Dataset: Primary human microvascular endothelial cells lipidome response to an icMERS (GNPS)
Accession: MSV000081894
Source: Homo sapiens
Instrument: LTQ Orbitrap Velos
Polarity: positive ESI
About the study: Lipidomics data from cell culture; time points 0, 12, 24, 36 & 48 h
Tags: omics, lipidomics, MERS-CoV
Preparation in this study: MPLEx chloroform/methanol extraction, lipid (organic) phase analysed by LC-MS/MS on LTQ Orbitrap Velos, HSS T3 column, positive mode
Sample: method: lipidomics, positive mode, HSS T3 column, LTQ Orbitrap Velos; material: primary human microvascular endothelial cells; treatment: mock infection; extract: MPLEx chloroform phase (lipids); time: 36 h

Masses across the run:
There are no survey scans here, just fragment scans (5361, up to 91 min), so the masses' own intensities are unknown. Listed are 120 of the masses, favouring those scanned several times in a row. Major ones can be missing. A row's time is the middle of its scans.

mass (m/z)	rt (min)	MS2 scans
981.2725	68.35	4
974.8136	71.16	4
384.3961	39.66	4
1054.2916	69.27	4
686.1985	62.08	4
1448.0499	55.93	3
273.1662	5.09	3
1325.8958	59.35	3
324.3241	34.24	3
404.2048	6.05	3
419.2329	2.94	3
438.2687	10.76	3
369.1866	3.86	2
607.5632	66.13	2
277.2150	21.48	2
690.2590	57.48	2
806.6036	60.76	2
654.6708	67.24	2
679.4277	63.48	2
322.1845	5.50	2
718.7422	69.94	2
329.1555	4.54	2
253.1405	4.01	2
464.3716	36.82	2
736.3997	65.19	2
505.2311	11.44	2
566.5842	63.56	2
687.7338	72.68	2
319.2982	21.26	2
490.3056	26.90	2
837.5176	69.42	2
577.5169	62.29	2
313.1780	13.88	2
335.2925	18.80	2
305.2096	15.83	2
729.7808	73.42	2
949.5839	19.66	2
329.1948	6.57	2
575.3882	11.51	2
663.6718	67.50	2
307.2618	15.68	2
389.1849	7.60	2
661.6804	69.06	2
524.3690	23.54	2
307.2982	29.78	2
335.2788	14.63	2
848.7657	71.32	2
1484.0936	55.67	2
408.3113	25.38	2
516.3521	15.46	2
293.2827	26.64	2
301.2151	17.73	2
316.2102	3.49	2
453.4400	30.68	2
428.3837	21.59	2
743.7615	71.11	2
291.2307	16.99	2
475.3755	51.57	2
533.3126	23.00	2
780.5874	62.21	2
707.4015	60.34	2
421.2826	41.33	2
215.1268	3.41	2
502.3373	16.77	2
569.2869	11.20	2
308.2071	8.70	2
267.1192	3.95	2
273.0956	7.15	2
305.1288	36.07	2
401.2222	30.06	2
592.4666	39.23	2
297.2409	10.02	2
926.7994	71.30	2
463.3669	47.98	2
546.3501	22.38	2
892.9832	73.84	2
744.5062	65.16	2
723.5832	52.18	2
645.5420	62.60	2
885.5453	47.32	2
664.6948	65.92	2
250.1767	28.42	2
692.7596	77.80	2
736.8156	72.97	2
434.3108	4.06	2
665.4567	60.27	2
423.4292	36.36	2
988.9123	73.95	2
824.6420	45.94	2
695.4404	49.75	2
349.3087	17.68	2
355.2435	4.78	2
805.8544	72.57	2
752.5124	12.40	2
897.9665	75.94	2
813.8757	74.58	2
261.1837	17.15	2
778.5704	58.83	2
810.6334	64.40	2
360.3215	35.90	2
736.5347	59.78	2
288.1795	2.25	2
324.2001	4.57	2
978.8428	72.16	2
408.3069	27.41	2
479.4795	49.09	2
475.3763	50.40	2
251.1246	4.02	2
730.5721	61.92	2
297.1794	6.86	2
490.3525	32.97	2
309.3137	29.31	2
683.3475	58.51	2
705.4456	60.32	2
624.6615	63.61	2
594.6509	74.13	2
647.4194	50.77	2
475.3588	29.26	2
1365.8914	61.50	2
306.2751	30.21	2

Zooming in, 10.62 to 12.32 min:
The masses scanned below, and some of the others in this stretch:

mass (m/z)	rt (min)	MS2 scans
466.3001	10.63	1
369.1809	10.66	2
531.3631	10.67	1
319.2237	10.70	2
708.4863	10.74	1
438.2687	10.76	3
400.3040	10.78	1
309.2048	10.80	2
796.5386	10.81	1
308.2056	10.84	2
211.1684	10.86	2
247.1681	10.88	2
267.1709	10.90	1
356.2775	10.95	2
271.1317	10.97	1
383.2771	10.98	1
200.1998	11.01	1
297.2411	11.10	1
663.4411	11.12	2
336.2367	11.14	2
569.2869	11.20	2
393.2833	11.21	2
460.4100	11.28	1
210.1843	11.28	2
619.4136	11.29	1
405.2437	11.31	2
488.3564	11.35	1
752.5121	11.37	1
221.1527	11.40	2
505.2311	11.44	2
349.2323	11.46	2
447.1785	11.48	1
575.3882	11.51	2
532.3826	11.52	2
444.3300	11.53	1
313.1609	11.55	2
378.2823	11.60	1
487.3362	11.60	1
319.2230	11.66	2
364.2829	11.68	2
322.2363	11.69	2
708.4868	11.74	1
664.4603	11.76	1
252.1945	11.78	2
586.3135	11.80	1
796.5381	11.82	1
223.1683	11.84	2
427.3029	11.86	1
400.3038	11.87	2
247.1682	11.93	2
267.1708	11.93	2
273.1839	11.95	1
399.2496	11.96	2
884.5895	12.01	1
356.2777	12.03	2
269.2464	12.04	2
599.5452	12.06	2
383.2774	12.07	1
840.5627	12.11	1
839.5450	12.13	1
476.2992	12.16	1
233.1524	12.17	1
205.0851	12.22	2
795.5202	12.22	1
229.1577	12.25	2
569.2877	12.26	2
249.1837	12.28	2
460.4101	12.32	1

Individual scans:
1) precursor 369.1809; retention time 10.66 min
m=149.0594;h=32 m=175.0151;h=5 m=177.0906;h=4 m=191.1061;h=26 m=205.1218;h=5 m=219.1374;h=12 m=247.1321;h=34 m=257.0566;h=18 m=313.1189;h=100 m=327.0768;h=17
Formula candidates: C19H30O5P+ 0.63. If right, neutral C19H29O5P, [M+H]+. Under C19H30O5P+: fragments: 313.1189 C15H22O5P+, 257.0566 C11H14O5P+, 219.1374 C14H19O2+, 205.1218 C13H17O2+, 191.1061 C12H15O2+, 177.0906 C11H13O2+, 175.0151 C6H8O4P+, 149.0594 C9H9O2+. Precursor loses C4H8 to 313.1189.

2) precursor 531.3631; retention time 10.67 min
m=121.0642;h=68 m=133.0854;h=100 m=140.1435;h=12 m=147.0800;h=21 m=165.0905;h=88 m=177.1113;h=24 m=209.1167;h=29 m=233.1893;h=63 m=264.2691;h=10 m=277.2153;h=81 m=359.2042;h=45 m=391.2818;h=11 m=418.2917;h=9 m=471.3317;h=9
Tentative composition C27H51N2O8+. Confidence 0.58.
Candidates for C27H47NO8 [M+NH4]+, with the chance of each: 0.20 CC(C)(C)CC(C)(C)c1ccc(OCCOCCOCCOCCOCCOCCOC(N)=O)cc1 (in silico); 0.80 something else
Peaks: 471.3317 C26H47O7+ (loss of CH4N2O); 391.2818 C24H39O4+; 359.2042 C18H31O7+; 277.2153 C18H29O2+; 233.1893 C16H25O+; 209.1167 C12H17O3+; 165.0905 C10H13O2+; 147.0800 C10H11O+; 140.1435 C9H18N+; 121.0642 C8H9O+

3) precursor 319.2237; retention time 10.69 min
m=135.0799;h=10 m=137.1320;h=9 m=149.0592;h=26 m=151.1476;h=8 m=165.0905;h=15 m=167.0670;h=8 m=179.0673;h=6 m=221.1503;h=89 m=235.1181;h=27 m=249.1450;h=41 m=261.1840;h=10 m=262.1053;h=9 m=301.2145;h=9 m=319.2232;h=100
Tentative composition C18H32NaO3+. This scan alone may not settle the call. Confidence 0.69.
Peaks: 319.2232 C18H32NaO3+ (precursor); 249.1450 C13H22NaO3+ (loss of C5H10); 221.1503 C12H22NaO2+ (loss of C6H10O); 179.0673 C8H12NaO3+; 167.0670 C7H12NaO3+; 165.0905 C10H13O2+; 151.1476 C11H19+; 137.1320 C10H17+; 135.0799 C9H11O+

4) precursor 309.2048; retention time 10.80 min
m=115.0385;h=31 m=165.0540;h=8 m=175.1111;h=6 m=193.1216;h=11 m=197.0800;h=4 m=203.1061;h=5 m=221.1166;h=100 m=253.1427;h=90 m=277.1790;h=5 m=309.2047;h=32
Likely formula C18H28O4 ([M+H]+, ion C18H29O4+). Confidence 0.95.
Peaks: 309.2047 C18H29O4+ (precursor); 277.1790 C17H25O3+ (loss of CH4O); 253.1427 C14H21O4+ (loss of C4H8); 221.1166 C13H17O3+ (loss of C5H12O); 197.0800 C10H13O4+; 193.1216 C12H17O2+; 175.1111 C12H15O+; 165.0540 C9H9O3+; 115.0385 C5H7O3+

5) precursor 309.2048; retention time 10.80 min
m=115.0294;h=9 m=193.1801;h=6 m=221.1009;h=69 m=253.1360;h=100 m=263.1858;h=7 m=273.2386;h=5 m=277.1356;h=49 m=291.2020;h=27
Ion formula C18H29O4+; adduct and structure open. This scan alone may not settle the call. Some main peaks are unassigned, so the spectrum may be mixed.

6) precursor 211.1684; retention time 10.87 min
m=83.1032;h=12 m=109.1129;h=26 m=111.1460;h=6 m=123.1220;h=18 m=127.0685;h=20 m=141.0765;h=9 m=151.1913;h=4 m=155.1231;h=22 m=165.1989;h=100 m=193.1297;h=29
Tentative composition C13H23O2+. This scan alone may not settle the call. Some main peaks are unassigned, so the spectrum may be mixed.

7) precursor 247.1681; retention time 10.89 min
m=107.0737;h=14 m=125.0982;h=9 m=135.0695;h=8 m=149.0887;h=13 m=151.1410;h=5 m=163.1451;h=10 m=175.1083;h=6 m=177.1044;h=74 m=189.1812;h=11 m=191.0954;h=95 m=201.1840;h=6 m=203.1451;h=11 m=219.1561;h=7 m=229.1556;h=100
Ion formula C16H23O2+; adduct and structure open. This scan alone may not settle the call. Some main peaks are unassigned, so the spectrum may be mixed.

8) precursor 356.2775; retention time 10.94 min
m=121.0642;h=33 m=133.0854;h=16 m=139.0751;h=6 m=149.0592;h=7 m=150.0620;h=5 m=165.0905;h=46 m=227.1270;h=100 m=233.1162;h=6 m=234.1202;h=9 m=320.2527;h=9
[M+NH4]+ of C20H34O4; best candidate, uncertain: CC(C)(C)CC(C)(C)c1ccc(OCCOCCOCCO)cc1. Confidence 0.51. Class: Benzene and substituted derivatives.
Candidates for C20H34O4 [M+NH4]+, with the chance of each: 0.51 CC(C)(C)CC(C)(C)c1ccc(OCCOCCOCCO)cc1; 0.06 CCCCCC(C)(C)c1ccc(OCCOCCOCCO)cc1; 0.43 something else
Peaks: 227.1270 C12H19O4+; 165.0905 C10H13O2+; 149.0592 C9H9O2+; 139.0751 C8H11O2+; 121.0642 C8H9O+

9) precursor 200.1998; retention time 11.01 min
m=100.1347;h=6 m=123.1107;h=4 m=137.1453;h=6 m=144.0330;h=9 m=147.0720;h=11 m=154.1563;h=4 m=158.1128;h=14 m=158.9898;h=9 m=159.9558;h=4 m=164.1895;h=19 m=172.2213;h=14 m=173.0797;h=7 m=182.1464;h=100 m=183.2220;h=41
Tentative composition C12H26NO+. Some main peaks are unassigned, so the spectrum may be mixed.

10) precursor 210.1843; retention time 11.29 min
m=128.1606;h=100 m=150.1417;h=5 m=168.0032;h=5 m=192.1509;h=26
Ion formula C13H24NO+; adduct and structure open. This scan alone may not settle the call. Some main peaks are unassigned, so the spectrum may be mixed.

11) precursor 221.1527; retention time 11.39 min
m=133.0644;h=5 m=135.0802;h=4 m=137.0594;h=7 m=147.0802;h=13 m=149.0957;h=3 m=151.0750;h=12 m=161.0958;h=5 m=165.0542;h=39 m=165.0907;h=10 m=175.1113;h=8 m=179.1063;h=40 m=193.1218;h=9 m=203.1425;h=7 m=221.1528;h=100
Ion formula C14H21O2+; adduct and structure open. Confidence 1.00.
Peaks: 221.1528 C14H21O2+ (precursor); 203.1425 C14H19O+ (loss of H2O); 193.1218 C12H17O2+ (loss of C2H4); 179.1063 C11H15O2+ (loss of C3H6); 175.1113 C12H15O+ (loss of C2H6O); 165.0907 C10H13O2+ (loss of C4H8); 161.0958 C11H13O+ (loss of C3H8O); 151.0750 C9H11O2+ (loss of C5H10); 149.0957 C10H13O+ (loss of C4H8O); 147.0802 C10H11O+ (loss of C4H10O); 137.0594 C8H9O2+ (loss of C6H12); 135.0802 C9H11O+ (loss of C5H10O); 133.0644 C9H9O+ (loss of C5H12O)

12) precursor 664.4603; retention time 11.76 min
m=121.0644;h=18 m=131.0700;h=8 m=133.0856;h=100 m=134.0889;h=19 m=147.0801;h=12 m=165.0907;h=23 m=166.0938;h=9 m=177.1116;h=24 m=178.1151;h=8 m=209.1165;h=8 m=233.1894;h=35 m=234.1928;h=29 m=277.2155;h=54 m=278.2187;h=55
Tentatively Oxtoxynol-10, CC(C)(C)CC(C)(C)c1ccc(OCCOCCOCCOCCOCCOCCOCCOCCOCCOCCO)cc1 or a related isomer (C34H62O11, [M+NH4]+). Confidence 0.51. Class: Benzene and substituted derivatives.
Candidates for C34H62O11 [M+NH4]+, with the chance of each: 0.36 Oxtoxynol-10, CC(C)(C)CC(C)(C)c1ccc(OCCOCCOCCOCCOCCOCCOCCOCCOCCOCCO)cc1; 0.08 CCCCCCCCc1ccc(OCCOCCOCCOCCOCCOCCOCCOCCOCCOCCO)cc1; 0.05 CCCCCC(C)(C)c1ccc(OCCOCCOCCOCCOCCOCCOCCOCCOCCOCCO)cc1; 0.51 something else
Peaks: 277.2155 C18H29O2+; 233.1894 C16H25O+; 209.1165 C12H17O3+; 177.1116 C8H17O4+; 165.0907 C10H13O2+; 147.0801 C10H11O+; 133.0856 C6H13O3+; 131.0700 C6H11O3+; 121.0644 C8H9O+

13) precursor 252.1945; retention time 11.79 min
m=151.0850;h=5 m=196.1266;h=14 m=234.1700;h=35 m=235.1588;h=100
Tentative composition C15H26NO2+.

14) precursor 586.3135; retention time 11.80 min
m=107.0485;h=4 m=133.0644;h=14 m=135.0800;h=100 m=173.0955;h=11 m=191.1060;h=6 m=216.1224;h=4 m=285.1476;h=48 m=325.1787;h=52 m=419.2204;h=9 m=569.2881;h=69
Tentatively CC(C)(c1ccc(O)cc1)c1ccc(OCC(O)COc2ccc(C(C)(C)c3ccc(OCC4CO4)cc3)cc2)cc1 or a related isomer (C36H40O6, [M+NH4]+). Confidence 0.50. Class: Benzene and substituted derivatives.
Candidates for C36H40O6 [M+NH4]+, with the chance of each: 0.39 CC(C)(c1ccc(O)cc1)c1ccc(OCC(O)COc2ccc(C(C)(C)c3ccc(OCC4CO4)cc3)cc2)cc1; 0.32 CC1(C)c2ccc(cc2)OCC(O)COc2ccc(cc2)C(C)(C)c2ccc(cc2)OCC(O)COc2ccc1cc2; 0.29 something else
Peaks: 569.2881 C36H41O6+ (loss of NH3); 419.2204 C27H31O4+; 325.1787 C21H25O3+; 285.1476 C18H21O3+; 216.1224 C10H18NO4+; 191.1060 C12H15O2+; 173.0955 C12H13O+; 135.0800 C9H11O+; 133.0644 C9H9O+; 107.0485 C7H7O+

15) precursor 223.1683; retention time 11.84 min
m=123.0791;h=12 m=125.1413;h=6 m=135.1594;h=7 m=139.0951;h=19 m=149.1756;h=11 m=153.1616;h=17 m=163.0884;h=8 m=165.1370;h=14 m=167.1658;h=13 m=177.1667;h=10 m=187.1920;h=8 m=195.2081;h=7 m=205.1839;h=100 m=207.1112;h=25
Ion formula C14H23O2+; adduct and structure open. This scan alone may not settle the call.

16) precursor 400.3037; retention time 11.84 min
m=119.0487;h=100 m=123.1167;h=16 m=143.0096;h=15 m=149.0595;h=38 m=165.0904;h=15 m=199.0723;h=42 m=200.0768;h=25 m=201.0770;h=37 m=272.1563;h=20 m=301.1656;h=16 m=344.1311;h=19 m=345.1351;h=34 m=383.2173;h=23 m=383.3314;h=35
Ion formula C22H42NO5+; adduct and structure open. This scan alone may not settle the call.

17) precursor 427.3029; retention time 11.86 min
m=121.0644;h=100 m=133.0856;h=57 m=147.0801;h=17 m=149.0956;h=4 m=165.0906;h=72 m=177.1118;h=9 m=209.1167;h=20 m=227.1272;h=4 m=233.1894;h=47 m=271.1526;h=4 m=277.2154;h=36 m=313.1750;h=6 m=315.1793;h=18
[M+H]+ of C24H42O6; best candidate, uncertain: CC(C)(C)CC(C)(C)c1ccc(OCCOCCOCCOCCOCCO)cc1. Confidence 0.69. Class: Benzene and substituted derivatives.
Candidates for C24H42O6 [M+H]+, with the chance of each: 0.69 CC(C)(C)CC(C)(C)c1ccc(OCCOCCOCCOCCOCCO)cc1; 0.04 CCCCCC(C)(C)c1ccc(OCCOCCOCCOCCOCCO)cc1; 0.27 something else
Peaks: 315.1793 C16H27O6+; 277.2154 C18H29O2+; 271.1526 C14H23O5+; 233.1894 C16H25O+; 227.1272 C12H19O4+; 209.1167 C12H17O3+; 165.0906 C10H13O2+; 149.0956 C10H13O+; 147.0801 C10H11O+; 121.0644 C8H9O+

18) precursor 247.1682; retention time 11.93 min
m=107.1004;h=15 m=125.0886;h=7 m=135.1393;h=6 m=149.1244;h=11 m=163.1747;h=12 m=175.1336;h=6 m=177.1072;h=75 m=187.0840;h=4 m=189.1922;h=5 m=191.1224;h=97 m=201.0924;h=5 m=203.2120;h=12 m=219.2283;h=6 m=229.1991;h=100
Ion formula C16H23O2+; adduct and structure open. This scan alone may not settle the call. Some main peaks are unassigned, so the spectrum may be mixed.

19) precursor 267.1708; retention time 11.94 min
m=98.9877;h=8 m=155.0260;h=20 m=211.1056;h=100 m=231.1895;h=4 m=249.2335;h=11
Ion formula C12H28O4P+; adduct and structure open. This scan alone may not settle the call. Some main peaks are unassigned, so the spectrum may be mixed.

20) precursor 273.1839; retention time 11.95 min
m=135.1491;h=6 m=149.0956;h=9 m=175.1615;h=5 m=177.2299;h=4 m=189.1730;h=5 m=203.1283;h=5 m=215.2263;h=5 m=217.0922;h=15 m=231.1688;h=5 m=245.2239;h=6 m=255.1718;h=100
Tentative composition C18H25O2+.

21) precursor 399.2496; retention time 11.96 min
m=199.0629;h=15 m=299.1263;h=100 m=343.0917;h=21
Ion formula C18H40O7P+; adduct and structure open. This scan alone may not settle the call.

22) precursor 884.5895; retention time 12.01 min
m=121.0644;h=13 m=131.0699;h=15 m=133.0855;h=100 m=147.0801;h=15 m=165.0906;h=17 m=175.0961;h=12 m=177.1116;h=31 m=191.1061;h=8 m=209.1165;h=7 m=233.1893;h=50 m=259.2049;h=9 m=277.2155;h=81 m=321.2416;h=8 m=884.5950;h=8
Likely formula C44H82O16 ([M+NH4]+, ion C44H86NO16+). Confidence 0.72.
Candidates for C44H82O16 [M+NH4]+, with the chance of each: 0.36 CC(C)(C)CC(C)(C)c1ccc(OCCOCCOCCOCCOCCOCCOCCOCCOCCOCCOCCOCCOCCOCCOCCO)cc1; 0.12 CCCCCCCCc1ccc(OCCOCCOCCOCCOCCOCCOCCOCCOCCOCCOCCOCCOCCOCCOCCO)cc1; 0.52 something else
Peaks: 884.5950 C44H86NO16+ (precursor); 321.2416 C20H33O3+; 277.2155 C18H29O2+; 259.2049 C18H27O+; 233.1893 C16H25O+; 209.1165 C12H17O3+; 191.1061 C12H15O2+; 177.1116 C8H17O4+; 175.0961 C8H15O4+; 165.0906 C10H13O2+; 147.0801 C10H11O+; 133.0855 C6H13O3+; 131.0699 C6H11O3+; 121.0644 C8H9O+

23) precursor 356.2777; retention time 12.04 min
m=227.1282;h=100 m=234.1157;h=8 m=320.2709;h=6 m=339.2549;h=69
Tentative composition C20H38NO4+. This scan alone may not settle the call.

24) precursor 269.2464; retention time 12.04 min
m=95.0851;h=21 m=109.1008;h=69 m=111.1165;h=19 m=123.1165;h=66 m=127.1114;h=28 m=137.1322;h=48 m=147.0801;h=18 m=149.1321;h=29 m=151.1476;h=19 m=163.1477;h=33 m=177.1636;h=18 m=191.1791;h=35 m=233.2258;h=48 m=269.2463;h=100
Ion formula C17H33O2+; adduct and structure open. Confidence 1.00.
Peaks: 269.2463 C17H33O2+ (precursor); 233.2258 C17H29+ (loss of 2 H2O); 191.1791 C14H23+; 151.1476 C11H19+; 137.1322 C10H17+; 127.1114 C8H15O+; 123.1165 C9H15+; 111.1165 C8H15+; 109.1008 C8H13+; 95.0851 C7H11+

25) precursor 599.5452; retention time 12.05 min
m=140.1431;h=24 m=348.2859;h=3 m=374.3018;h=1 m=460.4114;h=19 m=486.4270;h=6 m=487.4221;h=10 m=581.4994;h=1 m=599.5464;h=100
Likely formula C35H66N8 ([M+H]+, ion C35H67N8+). Confidence 0.88. Class: Organonitrogen compounds.
Candidates for C35H66N8 [M+H]+, with the chance of each: 0.25 CC(C)(C)CC(C)(C)Nc1nc2nc(n1)N(C1CC(C)(C)NC(C)(C)C1)CCCCCCN2C1CC(C)(C)NC(C)(C)C1; 0.06 Cc1nc(NC2CCCCC2)nc(N(CCCCCCN(C)C2CC(C)(C)NC(C)(C)C2)C2CC(C)(C)NC(C)(C)C2)n1; 0.69 something else
Peaks: 599.5464 C35H67N8+ (precursor); 487.4221 C27H51N8+; 486.4270 C28H52N7+; 460.4114 C26H50N7+; 374.3018 C20H36N7+; 348.2859 C18H34N7+; 140.1431 C9H18N+

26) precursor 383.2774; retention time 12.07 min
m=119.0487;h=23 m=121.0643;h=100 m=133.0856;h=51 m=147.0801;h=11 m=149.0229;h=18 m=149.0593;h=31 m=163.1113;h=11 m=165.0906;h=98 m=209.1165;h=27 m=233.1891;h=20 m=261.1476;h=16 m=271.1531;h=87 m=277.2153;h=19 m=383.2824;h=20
Likely Triton X-45(n=4), CC(C)(C)CC(C)(C)c1ccc(OCCOCCOCCOCCO)cc1 (C22H38O5, [M+H]+). Confidence 0.75. Class: Benzene and substituted derivatives.
Candidates for C22H38O5 [M+H]+, with the chance of each: 0.75 Triton X-45(n=4), CC(C)(C)CC(C)(C)c1ccc(OCCOCCOCCOCCO)cc1; 0.25 something else
Peaks: 277.2153 C18H29O2+; 271.1531 C14H23O5+; 233.1891 C16H25O+; 209.1165 C12H17O3+; 165.0906 C10H13O2+; 163.1113 C11H15O+; 149.0593 C9H9O2+; 149.0229 C8H5O3+; 147.0801 C10H11O+; 121.0643 C8H9O+; 119.0487 C8H7O+

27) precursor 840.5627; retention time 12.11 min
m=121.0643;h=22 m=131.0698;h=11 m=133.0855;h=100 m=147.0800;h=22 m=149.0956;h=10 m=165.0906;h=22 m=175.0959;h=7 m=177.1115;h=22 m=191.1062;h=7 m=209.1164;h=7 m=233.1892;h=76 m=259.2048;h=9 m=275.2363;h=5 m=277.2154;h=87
Likely formula C42H78O15 ([M+NH4]+, ion C42H82NO15+). Confidence 0.90.
Candidates for C42H78O15 [M+NH4]+, with the chance of each: 0.45 Triton X-100.14, CC(C)(C)CC(C)(C)c1ccc(OCCOCCOCCOCCOCCOCCOCCOCCOCCOCCOCCOCCOCCOCCO)cc1; 0.15 CCCCCCCCc1ccc(OCCOCCOCCOCCOCCOCCOCCOCCOCCOCCOCCOCCOCCOCCO)cc1; 0.40 something else
Peaks: 277.2154 C18H29O2+; 275.2363 C19H31O+; 259.2048 C18H27O+; 233.1892 C16H25O+; 209.1164 C12H17O3+; 191.1062 C12H15O2+; 177.1115 C8H17O4+; 175.0959 C8H15O4+; 165.0906 C10H13O2+; 149.0956 C10H13O+; 147.0800 C10H11O+; 133.0855 C6H13O3+; 131.0698 C6H11O3+; 121.0643 C8H9O+

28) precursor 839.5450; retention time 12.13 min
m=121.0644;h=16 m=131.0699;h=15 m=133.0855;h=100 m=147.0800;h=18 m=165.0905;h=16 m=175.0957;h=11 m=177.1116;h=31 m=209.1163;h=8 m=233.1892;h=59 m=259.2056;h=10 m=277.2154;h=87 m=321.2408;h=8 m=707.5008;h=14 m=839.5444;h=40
Low-mass fragments fit 133.0855 C6H13O3+, 131.0699 C6H11O3+, 121.0644 C8H9O+. Often a marker: 133.0855 (polyethylene glycol unit); isomers are possible.

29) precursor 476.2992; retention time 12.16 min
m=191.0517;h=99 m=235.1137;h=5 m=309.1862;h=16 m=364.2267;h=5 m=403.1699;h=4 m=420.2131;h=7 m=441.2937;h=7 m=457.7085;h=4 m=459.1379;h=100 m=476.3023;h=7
Tentative composition C27H42NO6+. This scan alone may not settle the call. Some main peaks are unassigned, so the spectrum may be mixed.

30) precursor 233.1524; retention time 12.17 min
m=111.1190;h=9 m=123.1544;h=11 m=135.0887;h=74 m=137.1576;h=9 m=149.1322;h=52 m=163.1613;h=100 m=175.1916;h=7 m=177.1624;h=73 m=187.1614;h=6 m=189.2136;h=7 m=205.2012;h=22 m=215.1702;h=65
Tentative composition C15H21O2+. Some main peaks are unassigned, so the spectrum may be mixed.

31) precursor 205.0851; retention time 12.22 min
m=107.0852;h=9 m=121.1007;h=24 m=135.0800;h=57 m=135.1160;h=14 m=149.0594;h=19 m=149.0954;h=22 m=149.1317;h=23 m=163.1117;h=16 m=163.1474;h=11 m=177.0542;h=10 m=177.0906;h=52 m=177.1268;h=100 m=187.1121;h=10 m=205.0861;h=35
Tentative composition C12H13O3+. Confidence 0.71.
Peaks: 205.0861 C12H13O3+ (precursor); 177.0906 C11H13O2+ (loss of CO); 177.0542 C10H9O3+ (loss of C2H4); 149.0954 C10H13O+ (loss of C2O2); 149.0594 C9H9O2+ (loss of C3H4O); 135.0800 C9H11O+ (loss of C3H2O2); 121.1007 C9H13+ (loss of C3O3); 107.0852 C8H11+ (loss of C4H2O3)

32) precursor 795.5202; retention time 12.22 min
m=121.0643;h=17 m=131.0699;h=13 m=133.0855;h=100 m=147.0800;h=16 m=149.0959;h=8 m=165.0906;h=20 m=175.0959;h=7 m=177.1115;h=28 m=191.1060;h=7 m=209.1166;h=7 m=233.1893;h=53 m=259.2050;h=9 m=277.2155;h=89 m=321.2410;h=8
Low-mass fragments fit 149.0959 C10H13O+, 133.0855 C6H13O3+, 131.0699 C6H11O3+, 121.0643 C8H9O+. Often a marker: 133.0855 (polyethylene glycol unit); isomers are possible.

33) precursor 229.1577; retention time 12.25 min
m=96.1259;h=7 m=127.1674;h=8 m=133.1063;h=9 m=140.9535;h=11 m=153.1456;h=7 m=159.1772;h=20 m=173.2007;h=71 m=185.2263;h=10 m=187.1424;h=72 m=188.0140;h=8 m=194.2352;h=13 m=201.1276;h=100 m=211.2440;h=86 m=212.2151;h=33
Precursor loses C2H4 to 201.1276.

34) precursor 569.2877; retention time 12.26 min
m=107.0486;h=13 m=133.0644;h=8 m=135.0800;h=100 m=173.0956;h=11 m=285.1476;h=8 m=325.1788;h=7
Tentatively CC(C)(c1ccc(O)cc1)c1ccc(OCC(O)COc2ccc(C(C)(C)c3ccc(OCC4CO4)cc3)cc2)cc1 or a related isomer (C36H40O6, [M+H]+). Confidence 0.51. Class: Benzene and substituted derivatives.
Peaks: 325.1788 C21H25O3+; 285.1476 C18H21O3+; 173.0956 C12H13O+; 135.0800 C9H11O+; 133.0644 C9H9O+; 107.0486 C7H7O+

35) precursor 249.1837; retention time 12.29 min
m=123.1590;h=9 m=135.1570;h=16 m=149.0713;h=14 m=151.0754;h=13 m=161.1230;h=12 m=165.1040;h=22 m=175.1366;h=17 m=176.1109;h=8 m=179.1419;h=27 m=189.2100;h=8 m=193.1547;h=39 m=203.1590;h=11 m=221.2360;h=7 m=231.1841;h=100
Tentative composition C16H25O2+. This scan alone may not settle the call. Some main peaks are unassigned, so the spectrum may be mixed.

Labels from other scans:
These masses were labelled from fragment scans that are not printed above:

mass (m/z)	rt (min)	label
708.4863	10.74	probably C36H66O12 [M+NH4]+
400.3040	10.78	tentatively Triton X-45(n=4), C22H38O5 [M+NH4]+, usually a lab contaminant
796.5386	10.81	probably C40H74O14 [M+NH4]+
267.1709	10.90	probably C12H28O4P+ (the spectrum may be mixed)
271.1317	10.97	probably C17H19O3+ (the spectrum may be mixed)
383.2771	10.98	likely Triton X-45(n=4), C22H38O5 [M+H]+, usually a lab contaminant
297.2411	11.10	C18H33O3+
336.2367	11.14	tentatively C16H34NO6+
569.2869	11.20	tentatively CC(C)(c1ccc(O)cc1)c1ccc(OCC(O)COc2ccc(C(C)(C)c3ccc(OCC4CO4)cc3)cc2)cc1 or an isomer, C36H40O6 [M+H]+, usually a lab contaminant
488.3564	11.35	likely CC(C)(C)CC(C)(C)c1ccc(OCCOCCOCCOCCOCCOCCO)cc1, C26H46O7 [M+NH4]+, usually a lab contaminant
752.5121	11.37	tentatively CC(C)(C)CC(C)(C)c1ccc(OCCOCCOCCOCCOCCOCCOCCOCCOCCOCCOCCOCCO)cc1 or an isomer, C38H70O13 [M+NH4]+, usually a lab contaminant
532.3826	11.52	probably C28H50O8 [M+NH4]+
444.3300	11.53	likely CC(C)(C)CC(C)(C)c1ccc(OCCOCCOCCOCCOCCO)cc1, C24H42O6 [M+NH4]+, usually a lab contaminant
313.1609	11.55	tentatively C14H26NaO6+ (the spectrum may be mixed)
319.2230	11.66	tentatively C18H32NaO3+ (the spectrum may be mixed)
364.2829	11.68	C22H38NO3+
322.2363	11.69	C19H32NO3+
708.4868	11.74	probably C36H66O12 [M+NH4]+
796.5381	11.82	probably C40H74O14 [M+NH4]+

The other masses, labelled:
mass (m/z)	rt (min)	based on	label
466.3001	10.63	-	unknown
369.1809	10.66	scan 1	unknown
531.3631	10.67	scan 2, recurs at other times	tentatively C27H51N2O8+ (perhaps background, or a peak's tail)
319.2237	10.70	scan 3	tentatively C18H32NaO3+
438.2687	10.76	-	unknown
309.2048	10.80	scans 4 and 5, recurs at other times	probably C18H28O4 [M+H]+ (perhaps background, or a peak's tail)
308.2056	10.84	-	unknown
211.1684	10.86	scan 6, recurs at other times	tentatively C13H23O2+ (the spectrum may be mixed) (perhaps background, or a peak's tail)
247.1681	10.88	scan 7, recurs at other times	probably C16H23O2+ (the spectrum may be mixed) (perhaps background, or a peak's tail)
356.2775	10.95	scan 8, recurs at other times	tentatively CC(C)(C)CC(C)(C)c1ccc(OCCOCCOCCO)cc1, C20H34O4 [M+NH4]+, usually a lab contaminant (perhaps background, or a peak's tail)
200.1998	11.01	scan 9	tentatively C12H26NO+ (the spectrum may be mixed)
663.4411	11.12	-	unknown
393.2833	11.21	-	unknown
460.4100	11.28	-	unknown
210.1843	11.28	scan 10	probably C13H24NO+ (the spectrum may be mixed)
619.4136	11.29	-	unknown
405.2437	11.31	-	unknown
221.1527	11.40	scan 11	C14H21O2+
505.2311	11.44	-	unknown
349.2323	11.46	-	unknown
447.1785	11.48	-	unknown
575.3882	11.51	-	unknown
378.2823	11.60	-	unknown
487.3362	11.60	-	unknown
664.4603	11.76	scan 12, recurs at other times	tentatively Oxtoxynol-10 or an isomer, C34H62O11 [M+NH4]+, usually a lab contaminant (perhaps background, or a peak's tail)
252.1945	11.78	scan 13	tentatively C15H26NO2+
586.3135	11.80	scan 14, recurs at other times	tentatively CC(C)(c1ccc(O)cc1)c1ccc(OCC(O)COc2ccc(C(C)(C)c3ccc(OCC4CO4)cc3)cc2)cc1 or an isomer, C36H40O6 [M+NH4]+, usually a lab contaminant (perhaps background, or a peak's tail)
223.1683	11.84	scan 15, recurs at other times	probably C14H23O2+ (perhaps background, or a peak's tail)
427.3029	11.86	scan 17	tentatively CC(C)(C)CC(C)(C)c1ccc(OCCOCCOCCOCCOCCO)cc1, C24H42O6 [M+H]+, usually a lab contaminant
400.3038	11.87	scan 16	probably C22H42NO5+
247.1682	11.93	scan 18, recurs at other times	probably C16H23O2+ (the spectrum may be mixed) (perhaps background, or a peak's tail)
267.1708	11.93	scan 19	probably C12H28O4P+ (the spectrum may be mixed)
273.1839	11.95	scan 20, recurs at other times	tentatively C18H25O2+ (perhaps background, or a peak's tail)
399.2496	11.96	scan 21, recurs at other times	probably C18H40O7P+ (perhaps background, or a peak's tail)
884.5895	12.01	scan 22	probably C44H82O16 [M+NH4]+
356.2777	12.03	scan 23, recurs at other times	tentatively C20H38NO4+ (perhaps background, or a peak's tail)
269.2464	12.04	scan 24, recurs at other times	C17H33O2+ (perhaps background, or a peak's tail)
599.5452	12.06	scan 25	probably C35H66N8 [M+H]+
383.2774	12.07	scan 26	likely Triton X-45(n=4), C22H38O5 [M+H]+, usually a lab contaminant
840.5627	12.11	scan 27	probably C42H78O15 [M+NH4]+
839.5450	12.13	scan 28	unknown
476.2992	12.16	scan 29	tentatively C27H42NO6+ (the spectrum may be mixed)
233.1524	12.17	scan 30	tentatively C15H21O2+ (the spectrum may be mixed)
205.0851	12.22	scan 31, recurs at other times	tentatively C12H13O3+ (perhaps background, or a peak's tail)
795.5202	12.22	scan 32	unknown
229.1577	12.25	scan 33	unknown
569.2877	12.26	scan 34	tentatively CC(C)(c1ccc(O)cc1)c1ccc(OCC(O)COc2ccc(C(C)(C)c3ccc(OCC4CO4)cc3)cc2)cc1 or an isomer, C36H40O6 [M+H]+, usually a lab contaminant
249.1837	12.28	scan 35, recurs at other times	tentatively C16H25O2+ (the spectrum may be mixed) (perhaps background, or a peak's tail)
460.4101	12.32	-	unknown